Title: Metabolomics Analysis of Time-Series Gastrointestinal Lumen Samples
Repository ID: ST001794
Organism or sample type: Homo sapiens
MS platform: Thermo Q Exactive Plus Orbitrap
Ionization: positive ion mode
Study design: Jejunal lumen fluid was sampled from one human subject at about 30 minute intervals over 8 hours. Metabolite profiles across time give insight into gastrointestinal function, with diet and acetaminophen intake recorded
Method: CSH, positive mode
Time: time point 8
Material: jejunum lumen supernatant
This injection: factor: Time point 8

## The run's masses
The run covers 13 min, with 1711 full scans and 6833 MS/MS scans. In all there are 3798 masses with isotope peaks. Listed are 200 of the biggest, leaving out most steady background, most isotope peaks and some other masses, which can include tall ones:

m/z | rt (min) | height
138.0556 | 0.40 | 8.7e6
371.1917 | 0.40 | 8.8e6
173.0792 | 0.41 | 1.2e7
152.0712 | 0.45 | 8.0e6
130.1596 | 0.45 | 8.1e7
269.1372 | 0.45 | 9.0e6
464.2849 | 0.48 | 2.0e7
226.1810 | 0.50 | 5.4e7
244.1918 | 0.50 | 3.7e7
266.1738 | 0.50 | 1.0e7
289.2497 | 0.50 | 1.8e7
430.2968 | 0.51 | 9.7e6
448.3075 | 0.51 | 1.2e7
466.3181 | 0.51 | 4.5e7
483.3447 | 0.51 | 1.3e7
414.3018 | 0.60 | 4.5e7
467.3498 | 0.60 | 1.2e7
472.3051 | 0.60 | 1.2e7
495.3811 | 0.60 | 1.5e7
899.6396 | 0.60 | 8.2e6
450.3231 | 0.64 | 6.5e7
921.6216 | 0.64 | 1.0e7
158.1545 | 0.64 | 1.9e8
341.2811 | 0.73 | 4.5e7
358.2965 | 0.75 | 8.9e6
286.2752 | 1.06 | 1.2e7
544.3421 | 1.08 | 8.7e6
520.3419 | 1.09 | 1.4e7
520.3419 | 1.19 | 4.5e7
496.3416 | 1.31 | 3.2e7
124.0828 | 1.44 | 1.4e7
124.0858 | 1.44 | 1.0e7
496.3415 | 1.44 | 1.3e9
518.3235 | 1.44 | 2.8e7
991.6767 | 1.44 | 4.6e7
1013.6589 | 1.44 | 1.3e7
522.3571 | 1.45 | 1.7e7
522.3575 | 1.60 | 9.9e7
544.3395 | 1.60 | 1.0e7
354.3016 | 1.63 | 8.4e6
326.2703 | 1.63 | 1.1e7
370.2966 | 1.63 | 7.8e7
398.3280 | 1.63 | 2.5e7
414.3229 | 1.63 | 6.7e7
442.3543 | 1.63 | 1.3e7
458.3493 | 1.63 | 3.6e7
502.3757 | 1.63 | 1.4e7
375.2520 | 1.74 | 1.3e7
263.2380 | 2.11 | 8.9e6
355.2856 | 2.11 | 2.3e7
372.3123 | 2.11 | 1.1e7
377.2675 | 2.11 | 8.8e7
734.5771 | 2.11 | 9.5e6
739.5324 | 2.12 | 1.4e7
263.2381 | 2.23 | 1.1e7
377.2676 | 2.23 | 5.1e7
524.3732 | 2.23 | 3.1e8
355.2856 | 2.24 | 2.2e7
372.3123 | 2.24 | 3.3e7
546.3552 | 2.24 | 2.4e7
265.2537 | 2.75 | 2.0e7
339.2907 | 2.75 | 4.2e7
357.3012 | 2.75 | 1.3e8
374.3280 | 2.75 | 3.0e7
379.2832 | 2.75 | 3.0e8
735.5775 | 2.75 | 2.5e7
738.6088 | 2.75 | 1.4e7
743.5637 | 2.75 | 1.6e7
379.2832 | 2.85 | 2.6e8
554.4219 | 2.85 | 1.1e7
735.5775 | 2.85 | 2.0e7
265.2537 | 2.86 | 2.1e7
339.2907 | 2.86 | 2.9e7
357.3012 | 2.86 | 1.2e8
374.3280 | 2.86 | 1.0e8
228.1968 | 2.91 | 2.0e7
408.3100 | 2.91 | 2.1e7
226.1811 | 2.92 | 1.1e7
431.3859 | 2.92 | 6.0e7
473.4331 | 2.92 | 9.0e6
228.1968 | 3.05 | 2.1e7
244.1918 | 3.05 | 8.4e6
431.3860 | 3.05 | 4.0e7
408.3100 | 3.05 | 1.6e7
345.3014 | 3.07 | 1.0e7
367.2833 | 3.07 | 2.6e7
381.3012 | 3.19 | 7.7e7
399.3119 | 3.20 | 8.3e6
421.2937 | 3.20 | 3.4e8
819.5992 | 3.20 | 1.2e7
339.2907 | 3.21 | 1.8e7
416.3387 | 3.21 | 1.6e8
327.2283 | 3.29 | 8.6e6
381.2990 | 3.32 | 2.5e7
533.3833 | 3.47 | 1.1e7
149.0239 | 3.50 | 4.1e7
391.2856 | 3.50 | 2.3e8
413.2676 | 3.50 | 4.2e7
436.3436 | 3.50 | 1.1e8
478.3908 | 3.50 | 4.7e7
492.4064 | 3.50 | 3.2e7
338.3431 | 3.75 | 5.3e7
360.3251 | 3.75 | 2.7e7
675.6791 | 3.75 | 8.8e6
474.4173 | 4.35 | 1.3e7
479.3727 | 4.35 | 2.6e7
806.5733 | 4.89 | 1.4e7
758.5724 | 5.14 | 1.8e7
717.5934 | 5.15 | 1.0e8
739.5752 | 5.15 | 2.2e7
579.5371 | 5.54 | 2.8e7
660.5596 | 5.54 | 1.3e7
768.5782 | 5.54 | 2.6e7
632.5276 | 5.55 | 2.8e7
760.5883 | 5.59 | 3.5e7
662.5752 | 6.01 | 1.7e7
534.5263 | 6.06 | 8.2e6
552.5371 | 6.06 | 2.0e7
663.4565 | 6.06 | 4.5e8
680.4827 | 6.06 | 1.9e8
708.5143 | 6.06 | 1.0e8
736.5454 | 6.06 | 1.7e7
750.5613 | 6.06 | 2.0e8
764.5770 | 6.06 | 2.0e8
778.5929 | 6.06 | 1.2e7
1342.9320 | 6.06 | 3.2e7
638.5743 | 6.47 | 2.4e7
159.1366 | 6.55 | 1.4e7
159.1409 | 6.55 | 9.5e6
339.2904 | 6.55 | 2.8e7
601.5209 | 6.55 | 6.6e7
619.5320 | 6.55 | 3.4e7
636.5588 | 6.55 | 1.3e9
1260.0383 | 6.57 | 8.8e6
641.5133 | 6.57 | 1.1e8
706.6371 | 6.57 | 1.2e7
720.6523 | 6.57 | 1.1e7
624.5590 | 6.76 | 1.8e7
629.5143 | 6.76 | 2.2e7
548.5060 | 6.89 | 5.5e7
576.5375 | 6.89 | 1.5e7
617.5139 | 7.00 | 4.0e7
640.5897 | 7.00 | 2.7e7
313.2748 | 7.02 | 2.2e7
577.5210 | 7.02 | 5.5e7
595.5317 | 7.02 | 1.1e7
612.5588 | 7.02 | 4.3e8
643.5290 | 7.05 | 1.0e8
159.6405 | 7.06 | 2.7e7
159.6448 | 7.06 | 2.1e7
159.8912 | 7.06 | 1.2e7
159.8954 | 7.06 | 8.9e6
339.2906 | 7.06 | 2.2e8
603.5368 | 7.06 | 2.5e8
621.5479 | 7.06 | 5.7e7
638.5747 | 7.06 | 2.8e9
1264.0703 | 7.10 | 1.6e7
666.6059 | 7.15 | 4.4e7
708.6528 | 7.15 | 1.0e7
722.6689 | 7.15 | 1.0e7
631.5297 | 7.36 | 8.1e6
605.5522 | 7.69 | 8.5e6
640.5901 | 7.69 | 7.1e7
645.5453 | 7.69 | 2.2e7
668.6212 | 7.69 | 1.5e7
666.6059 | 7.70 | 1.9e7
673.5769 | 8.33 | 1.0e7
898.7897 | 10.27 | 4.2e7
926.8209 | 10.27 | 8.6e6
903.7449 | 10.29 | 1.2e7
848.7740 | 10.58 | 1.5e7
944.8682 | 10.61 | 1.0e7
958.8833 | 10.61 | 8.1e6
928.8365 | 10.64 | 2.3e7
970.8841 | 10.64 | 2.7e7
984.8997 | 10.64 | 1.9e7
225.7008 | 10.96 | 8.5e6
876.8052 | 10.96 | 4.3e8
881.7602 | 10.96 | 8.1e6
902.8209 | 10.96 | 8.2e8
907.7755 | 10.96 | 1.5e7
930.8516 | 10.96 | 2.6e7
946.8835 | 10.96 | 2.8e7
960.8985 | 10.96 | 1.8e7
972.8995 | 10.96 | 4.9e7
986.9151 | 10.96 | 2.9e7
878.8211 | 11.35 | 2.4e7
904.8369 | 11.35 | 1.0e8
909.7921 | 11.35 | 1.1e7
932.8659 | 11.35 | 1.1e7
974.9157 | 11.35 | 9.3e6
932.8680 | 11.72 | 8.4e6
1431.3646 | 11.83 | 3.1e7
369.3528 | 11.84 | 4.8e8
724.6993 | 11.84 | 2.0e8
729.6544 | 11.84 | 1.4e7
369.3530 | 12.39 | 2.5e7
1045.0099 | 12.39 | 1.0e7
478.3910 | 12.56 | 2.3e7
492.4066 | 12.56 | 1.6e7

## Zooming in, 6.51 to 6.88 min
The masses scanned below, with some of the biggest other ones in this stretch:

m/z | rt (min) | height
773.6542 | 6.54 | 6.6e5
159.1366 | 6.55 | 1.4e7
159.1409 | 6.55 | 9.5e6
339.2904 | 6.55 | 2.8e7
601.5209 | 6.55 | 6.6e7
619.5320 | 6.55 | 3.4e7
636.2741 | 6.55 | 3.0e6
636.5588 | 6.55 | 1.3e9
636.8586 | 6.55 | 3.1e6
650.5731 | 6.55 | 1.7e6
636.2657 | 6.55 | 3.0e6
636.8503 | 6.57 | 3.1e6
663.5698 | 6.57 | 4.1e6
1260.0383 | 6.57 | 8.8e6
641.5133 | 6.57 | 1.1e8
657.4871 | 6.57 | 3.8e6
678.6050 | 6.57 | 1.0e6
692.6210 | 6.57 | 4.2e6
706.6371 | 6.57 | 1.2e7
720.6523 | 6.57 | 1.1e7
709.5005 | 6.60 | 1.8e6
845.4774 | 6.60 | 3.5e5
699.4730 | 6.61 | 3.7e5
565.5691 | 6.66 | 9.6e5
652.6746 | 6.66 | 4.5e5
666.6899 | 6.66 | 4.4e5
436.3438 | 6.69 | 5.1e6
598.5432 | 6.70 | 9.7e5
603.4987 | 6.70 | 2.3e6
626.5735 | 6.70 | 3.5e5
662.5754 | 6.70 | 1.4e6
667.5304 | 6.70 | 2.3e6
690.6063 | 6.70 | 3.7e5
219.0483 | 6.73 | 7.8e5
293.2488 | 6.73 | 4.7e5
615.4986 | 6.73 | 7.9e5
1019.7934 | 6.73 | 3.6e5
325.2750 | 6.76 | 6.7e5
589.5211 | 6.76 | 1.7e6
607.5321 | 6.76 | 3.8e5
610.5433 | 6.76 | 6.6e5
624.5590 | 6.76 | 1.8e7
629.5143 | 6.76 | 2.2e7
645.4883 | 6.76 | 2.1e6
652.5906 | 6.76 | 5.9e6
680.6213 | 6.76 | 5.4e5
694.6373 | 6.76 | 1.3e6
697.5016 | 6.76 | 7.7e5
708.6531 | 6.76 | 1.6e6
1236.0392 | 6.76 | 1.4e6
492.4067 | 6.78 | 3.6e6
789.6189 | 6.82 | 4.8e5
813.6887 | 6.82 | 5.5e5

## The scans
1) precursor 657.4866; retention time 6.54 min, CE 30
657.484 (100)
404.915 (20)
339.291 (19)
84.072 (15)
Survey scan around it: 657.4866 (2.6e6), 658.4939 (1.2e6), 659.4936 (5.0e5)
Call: Ion formula C39H70KO5+; adduct and structure open. Another ion of the same compound would help confirm this.

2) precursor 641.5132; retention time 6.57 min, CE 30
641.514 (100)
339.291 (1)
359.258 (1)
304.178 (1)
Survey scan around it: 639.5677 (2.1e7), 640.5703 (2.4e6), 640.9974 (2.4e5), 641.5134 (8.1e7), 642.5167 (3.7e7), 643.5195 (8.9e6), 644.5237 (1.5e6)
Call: Appears at about the same time as scan 1, and together they fit one molecule, C39H70O5, as [M+K]+ there and [M+Na]+ here. That would make the ion C39H70NaO5+.
Peaks: 339.291 C21H39O3+ | 359.258 C21H36NaO3+ | 641.514 C39H70NaO5+ precursor

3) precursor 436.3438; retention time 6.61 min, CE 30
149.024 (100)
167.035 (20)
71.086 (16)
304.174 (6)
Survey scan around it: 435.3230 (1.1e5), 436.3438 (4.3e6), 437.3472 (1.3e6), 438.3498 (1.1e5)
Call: Ion C26H46NO4+, likely [M+NH4]+ of C26H42O4; structure open. Likely class: Benzene and substituted derivatives.
Peaks: 71.086 C5H11+ | 149.024 C8H5O3+ | 167.035 C8H7O4+
Candidates for C26H42O4 [M+NH4]+, with the chance of each: Dinonyl phthalate, CCCCCCCCCOC(=O)c1ccccc1C(=O)OCCCCCCCCC 11% | Octyl decyl phthalate, CCCCCCCCCCOC(=O)c1ccccc1C(=O)OCCCCCCCC 5% | 1-O-heptyl 2-O-undecyl benzene-1,2-dicarboxylate, CCCCCCCCCCCOC(=O)c1ccccc1C(=O)OCCCCCCC 4% | bis(2-ethylheptyl) benzene-1,2-dicarboxylate, CCCCCC(CC)COC(=O)c1ccccc1C(=O)OCC(CC)CCCCC 3% | something else 77%

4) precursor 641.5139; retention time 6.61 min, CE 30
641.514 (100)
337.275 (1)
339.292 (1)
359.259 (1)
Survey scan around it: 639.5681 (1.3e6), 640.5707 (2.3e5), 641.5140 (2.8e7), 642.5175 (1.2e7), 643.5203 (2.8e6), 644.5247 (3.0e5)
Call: Elutes with scan 1, and the two masses fit one molecule, C39H70O5, as [M+K]+ there and [M+Na]+ here. That would make the ion C39H70NaO5+.
Peaks: 337.275 C21H37O3+ | 339.292 C21H39O3+ | 359.259 C23H35O3+ | 641.514 C39H70NaO5+ precursor

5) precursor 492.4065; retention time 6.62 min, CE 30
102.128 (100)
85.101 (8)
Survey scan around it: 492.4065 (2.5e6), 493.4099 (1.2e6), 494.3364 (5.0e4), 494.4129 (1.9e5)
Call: Ion formula probably C30H54NO4+.
Peaks: 85.101 C6H13+

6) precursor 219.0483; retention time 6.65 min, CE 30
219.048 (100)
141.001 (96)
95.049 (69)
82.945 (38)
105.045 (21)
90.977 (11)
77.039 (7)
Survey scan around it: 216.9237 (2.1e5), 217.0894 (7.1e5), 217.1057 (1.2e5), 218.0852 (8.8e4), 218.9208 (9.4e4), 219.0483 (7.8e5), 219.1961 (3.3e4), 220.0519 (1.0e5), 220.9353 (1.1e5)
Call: [M+H]+ of C12H10O2S, probably Diphenylsulfone, O=S(=O)(c1ccccc1)c1ccccc1. Likely class: Benzene and substituted derivatives.
Peaks: 77.039 C6H5+ phenyl | 95.049 C6H7O+ | 141.001 C6H5O2S+ (piece *S(=O)(=O)c1ccccc1) | 219.048 C12H11O2S+ precursor
Candidates for C12H10O2S [M+H]+, with the chance of each: Diphenylsulfone, O=S(=O)(c1ccccc1)c1ccccc1 87% | something else 13%

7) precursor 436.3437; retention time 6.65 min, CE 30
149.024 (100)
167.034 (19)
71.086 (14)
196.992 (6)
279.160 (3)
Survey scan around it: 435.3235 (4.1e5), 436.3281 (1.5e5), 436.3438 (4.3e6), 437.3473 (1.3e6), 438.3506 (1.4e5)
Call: Ion C26H46NO4+, likely [M+NH4]+ of C26H42O4; structure open. Likely class: Benzene and substituted derivatives.
Peaks: 71.086 C5H11+ | 149.024 C8H5O3+ | 167.034 C8H7O4+
Candidates for C26H42O4 [M+NH4]+, with the chance of each: Dinonyl phthalate, CCCCCCCCCOC(=O)c1ccccc1C(=O)OCCCCCCCCC 11% | Octyl decyl phthalate, CCCCCCCCCCOC(=O)c1ccccc1C(=O)OCCCCCCCC 5% | 1-O-heptyl 2-O-undecyl benzene-1,2-dicarboxylate, CCCCCCCCCCCOC(=O)c1ccccc1C(=O)OCCCCCCC 4% | bis(2-ethylheptyl) benzene-1,2-dicarboxylate, CCCCCC(CC)COC(=O)c1ccccc1C(=O)OCC(CC)CCCCC 3% | something else 77%

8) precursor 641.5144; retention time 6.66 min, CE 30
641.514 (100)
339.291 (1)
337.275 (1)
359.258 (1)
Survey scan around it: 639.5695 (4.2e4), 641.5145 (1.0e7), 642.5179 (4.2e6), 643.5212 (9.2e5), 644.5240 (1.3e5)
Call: Comes out with scan 1, and the two masses fit one molecule, C39H70O5, as [M+K]+ there and [M+Na]+ here. The ion is then C39H70NaO5+.
Peaks: 337.275 C21H37O3+ | 339.291 C21H39O3+ | 359.258 C21H36NaO3+ | 641.514 C39H70NaO5+ precursor

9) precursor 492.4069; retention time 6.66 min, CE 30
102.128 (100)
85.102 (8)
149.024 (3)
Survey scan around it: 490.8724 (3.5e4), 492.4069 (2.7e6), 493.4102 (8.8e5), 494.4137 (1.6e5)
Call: Ion formula probably C30H54NO4+.
Peaks: 85.102 C6H13+

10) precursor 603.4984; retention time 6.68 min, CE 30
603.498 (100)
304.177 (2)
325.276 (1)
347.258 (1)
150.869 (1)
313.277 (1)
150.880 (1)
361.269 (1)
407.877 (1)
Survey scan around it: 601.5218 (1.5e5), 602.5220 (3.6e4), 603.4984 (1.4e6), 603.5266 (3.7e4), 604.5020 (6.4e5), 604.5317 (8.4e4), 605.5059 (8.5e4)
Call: Ion formula probably C36H68NaO5+.

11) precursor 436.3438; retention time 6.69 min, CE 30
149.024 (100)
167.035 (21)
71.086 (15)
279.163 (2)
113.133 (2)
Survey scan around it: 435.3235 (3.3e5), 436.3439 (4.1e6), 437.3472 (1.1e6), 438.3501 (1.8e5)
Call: Ion C26H46NO4+, likely [M+NH4]+ of C26H42O4; structure open. Likely class: Benzene and substituted derivatives.
Peaks: 71.086 C5H11+ | 149.024 C8H5O3+ | 167.035 C8H7O4+
Candidates for C26H42O4 [M+NH4]+, with the chance of each: Dinonyl phthalate, CCCCCCCCCOC(=O)c1ccccc1C(=O)OCCCCCCCCC 11% | Octyl decyl phthalate, CCCCCCCCCCOC(=O)c1ccccc1C(=O)OCCCCCCCC 5% | 1-O-heptyl 2-O-undecyl benzene-1,2-dicarboxylate, CCCCCCCCCCCOC(=O)c1ccccc1C(=O)OCCCCCCC 4% | bis(2-ethylheptyl) benzene-1,2-dicarboxylate, CCCCCC(CC)COC(=O)c1ccccc1C(=O)OCC(CC)CCCCC 3% | something else 77%

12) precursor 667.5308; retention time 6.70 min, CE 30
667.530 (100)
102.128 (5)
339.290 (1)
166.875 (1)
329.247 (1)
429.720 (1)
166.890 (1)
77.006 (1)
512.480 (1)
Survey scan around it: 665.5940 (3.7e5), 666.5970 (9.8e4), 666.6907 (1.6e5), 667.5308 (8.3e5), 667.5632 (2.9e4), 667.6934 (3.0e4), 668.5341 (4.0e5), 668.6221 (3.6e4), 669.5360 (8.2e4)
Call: Ion formula C41H72NaO5+; adduct and structure open. Another ion of the same compound would help confirm this.

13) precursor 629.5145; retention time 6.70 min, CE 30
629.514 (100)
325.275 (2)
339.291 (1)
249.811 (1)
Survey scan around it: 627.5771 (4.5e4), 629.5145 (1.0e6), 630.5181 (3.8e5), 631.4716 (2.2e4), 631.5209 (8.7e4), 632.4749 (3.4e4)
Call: Ion formula probably C38H70NaO5+.
Peaks: 325.275 C20H37O3+ | 339.291 C21H39O3+ | 629.514 C38H70NaO5+ precursor

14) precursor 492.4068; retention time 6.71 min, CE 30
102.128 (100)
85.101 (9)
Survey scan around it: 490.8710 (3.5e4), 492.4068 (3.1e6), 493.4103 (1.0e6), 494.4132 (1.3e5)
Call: Ion formula probably C30H54NO4+.
Peaks: 85.101 C6H13+

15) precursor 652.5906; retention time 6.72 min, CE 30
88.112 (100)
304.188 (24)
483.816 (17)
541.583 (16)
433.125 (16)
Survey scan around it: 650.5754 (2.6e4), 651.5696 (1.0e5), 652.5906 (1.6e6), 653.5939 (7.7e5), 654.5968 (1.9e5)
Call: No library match. Tentative formulas, best first: C40H78NO5+, score 0.15. Small ions: 88.112 C5H14N+.

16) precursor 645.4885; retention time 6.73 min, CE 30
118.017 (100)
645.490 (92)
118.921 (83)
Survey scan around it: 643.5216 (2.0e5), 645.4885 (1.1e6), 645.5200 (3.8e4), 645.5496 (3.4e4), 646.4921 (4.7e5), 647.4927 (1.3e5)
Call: Appears at about the same time as scan 13, and together they fit one molecule, C38H70O5, as [M+Na]+ there and [M+K]+ here. The ion is then C38H70KO5+.

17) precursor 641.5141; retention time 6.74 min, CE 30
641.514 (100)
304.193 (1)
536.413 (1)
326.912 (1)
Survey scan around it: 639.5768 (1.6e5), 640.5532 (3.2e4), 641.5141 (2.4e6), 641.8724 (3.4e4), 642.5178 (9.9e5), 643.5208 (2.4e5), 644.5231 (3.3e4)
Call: This mass peaks at the same time as that of scan 1, and the two masses fit one molecule, C39H70O5, as [M+K]+ there and [M+Na]+ here. That would make the ion C39H70NaO5+.

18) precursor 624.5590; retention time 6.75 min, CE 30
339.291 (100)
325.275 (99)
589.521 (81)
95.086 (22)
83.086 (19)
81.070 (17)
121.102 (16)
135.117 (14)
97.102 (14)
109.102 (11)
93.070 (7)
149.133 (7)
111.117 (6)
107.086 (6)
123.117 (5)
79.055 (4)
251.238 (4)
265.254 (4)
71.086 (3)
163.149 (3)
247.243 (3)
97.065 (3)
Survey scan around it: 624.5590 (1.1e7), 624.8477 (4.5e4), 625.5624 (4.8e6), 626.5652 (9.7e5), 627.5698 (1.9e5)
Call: Elutes with scan 13, and together they fit one molecule, C38H70O5, as [M+Na]+ there and [M+NH4]+ here. [M+NH4]+ of DG 17:1_18:1, C38H70O5 (rule-based lipid annotation).
Peaks: 79.055 C6H7+ | 81.070 C6H9+ | 83.086 C6H11+ | 93.070 C7H9+ | 95.086 C7H11+ | 97.102 C7H13+ | 107.086 C8H11+ | 109.102 C8H13+ | 111.117 C8H15+ | 121.102 C9H13+ | 123.117 C9H15+ | 135.117 C10H15+ | 149.133 C11H17+ | 251.238 C17H31O+ | 325.275 C20H37O3+ | 339.291 C21H39O3+ | 589.521 C38H69O4+ (loss of H2O + NH3)

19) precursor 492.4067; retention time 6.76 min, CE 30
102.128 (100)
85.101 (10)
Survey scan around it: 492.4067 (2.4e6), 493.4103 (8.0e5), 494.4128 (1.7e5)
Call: Ion formula probably C30H54NO4+.
Peaks: 85.101 C6H13+

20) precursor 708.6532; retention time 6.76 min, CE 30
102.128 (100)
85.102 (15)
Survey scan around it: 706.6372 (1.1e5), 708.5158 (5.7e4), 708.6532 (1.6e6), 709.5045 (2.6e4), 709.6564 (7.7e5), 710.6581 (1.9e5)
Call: Ion formula probably C44H86NO5+.
Peaks: 85.102 C6H13+ | 102.128 C6H16N+

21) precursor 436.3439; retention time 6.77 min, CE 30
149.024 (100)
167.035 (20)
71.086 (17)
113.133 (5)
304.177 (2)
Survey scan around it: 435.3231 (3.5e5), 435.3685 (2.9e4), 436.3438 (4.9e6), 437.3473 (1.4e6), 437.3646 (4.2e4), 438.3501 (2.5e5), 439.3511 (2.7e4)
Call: Ion C26H46NO4+, likely [M+NH4]+ of C26H42O4; structure open. Likely class: Benzene and substituted derivatives.
Peaks: 71.086 C5H11+ | 113.133 C8H17+ | 149.024 C8H5O3+ | 167.035 C8H7O4+
Candidates for C26H42O4 [M+NH4]+, with the chance of each: Dinonyl phthalate, CCCCCCCCCOC(=O)c1ccccc1C(=O)OCCCCCCCCC 11% | Octyl decyl phthalate, CCCCCCCCCCOC(=O)c1ccccc1C(=O)OCCCCCCCC 5% | 1-O-heptyl 2-O-undecyl benzene-1,2-dicarboxylate, CCCCCCCCCCCOC(=O)c1ccccc1C(=O)OCCCCCCC 4% | bis(2-ethylheptyl) benzene-1,2-dicarboxylate, CCCCCC(CC)COC(=O)c1ccccc1C(=O)OCC(CC)CCCCC 3% | something else 77%

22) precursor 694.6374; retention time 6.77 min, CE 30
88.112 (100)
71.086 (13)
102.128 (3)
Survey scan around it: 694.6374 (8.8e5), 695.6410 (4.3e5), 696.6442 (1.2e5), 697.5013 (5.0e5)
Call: Ion formula probably C43H84NO5+.
Peaks: 71.086 C5H11+

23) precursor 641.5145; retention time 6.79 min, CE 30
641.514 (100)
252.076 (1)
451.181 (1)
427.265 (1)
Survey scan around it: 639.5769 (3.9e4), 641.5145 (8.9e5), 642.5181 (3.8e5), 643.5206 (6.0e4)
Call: This mass peaks at the same time as that of scan 1, and together they fit one molecule, C39H70O5, as [M+K]+ there and [M+Na]+ here. So this ion is probably C39H70NaO5+.

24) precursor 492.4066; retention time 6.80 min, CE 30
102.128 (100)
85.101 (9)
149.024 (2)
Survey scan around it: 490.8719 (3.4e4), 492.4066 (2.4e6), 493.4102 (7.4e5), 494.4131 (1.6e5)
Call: Ion formula probably C30H54NO4+.
Peaks: 85.101 C6H13+

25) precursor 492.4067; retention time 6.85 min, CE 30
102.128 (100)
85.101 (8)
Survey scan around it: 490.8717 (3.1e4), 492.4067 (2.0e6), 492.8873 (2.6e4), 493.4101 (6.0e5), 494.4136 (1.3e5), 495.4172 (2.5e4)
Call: Ion formula probably C30H54NO4+.
Peaks: 85.101 C6H13+

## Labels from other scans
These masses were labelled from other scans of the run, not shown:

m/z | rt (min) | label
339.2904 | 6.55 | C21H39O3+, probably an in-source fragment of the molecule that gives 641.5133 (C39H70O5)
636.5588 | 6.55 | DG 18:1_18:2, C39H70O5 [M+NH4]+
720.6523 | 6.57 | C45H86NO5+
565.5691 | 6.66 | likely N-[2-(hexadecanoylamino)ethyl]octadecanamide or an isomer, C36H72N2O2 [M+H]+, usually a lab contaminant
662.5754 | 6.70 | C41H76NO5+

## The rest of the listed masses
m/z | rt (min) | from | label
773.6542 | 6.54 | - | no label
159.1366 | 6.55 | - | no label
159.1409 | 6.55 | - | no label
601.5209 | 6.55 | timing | probably [M+H-H2O]+ of the molecule that gives 636.5588 (DG 18:1_18:2)
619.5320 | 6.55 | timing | probably [M+H]+ of the molecule that gives 636.5588 (DG 18:1_18:2)
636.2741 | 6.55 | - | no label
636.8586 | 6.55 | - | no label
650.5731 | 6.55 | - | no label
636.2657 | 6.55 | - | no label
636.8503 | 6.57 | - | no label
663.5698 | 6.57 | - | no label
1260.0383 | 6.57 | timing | probably [2M+Na]+ of the molecule that gives 636.5588 (DG 18:1_18:2)
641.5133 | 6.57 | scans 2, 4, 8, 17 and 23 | probably C39H70O5 [M+Na]+
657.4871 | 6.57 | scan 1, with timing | probably [M+K]+ of the molecule that gives 641.5133 (C39H70O5)
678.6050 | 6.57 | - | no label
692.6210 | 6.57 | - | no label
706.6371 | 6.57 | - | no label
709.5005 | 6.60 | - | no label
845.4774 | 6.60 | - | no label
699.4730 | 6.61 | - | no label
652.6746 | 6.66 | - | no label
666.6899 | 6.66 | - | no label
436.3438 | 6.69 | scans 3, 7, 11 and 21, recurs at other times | probably C26H42O4 [M+NH4]+ (perhaps background, or a peak's tail)
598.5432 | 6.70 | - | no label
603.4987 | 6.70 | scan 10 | tentatively C36H68NaO5+
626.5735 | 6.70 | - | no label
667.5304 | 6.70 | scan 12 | probably C41H72NaO5+
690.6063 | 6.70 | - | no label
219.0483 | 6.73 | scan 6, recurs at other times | likely Diphenylsulfone, C12H10O2S [M+H]+, usually a lab contaminant (perhaps background, or a peak's tail)
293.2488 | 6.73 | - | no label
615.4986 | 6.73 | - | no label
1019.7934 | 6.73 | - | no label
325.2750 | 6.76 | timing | probably an in-source fragment of the molecule that gives 624.5590 (DG 17:1_18:1)
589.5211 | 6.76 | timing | probably [M+H-H2O]+ of the molecule that gives 624.5590 (DG 17:1_18:1)
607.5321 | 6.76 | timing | probably [M+H]+ of the molecule that gives 624.5590 (DG 17:1_18:1)
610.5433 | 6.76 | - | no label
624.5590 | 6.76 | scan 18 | DG 17:1_18:1, C38H70O5 [M+NH4]+
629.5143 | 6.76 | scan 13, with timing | probably [M+Na]+ of the molecule that gives 624.5590 (DG 17:1_18:1)
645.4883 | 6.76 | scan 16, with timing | probably [M+K]+ of the molecule that gives 624.5590 (DG 17:1_18:1)
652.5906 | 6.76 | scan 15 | no label
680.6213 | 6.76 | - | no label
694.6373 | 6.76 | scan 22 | tentatively C43H84NO5+
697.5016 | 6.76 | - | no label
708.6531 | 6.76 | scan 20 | tentatively C44H86NO5+
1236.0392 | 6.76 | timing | probably [2M+Na]+ of the molecule that gives 624.5590 (DG 17:1_18:1)
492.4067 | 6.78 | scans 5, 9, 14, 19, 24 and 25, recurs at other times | tentatively C30H54NO4+ (perhaps background, or a peak's tail)
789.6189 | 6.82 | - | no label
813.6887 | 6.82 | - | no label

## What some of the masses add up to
- At 6.55 min, 4 masses probably come from one molecule, DG 18:1_18:2 (C39H70O5): 636.5588 [M+NH4]+, 619.5320 [M+H]+, 601.5209 [M+H-H2O]+ and 1260.0383 [2M+Na]+.
- At 6.57 min, 3 masses probably come from one molecule, C39H70O5: 641.5133 [M+Na]+, 657.4871 [M+K]+ and 339.2904 fragment.
- At 6.76 min, 7 masses probably come from one molecule, DG 17:1_18:1 (C38H70O5): 624.5590 [M+NH4]+, 607.5321 [M+H]+, 629.5143 [M+Na]+, 645.4883 [M+K]+, 589.5211 [M+H-H2O]+, 1236.0392 [2M+Na]+ and 325.2750 fragment.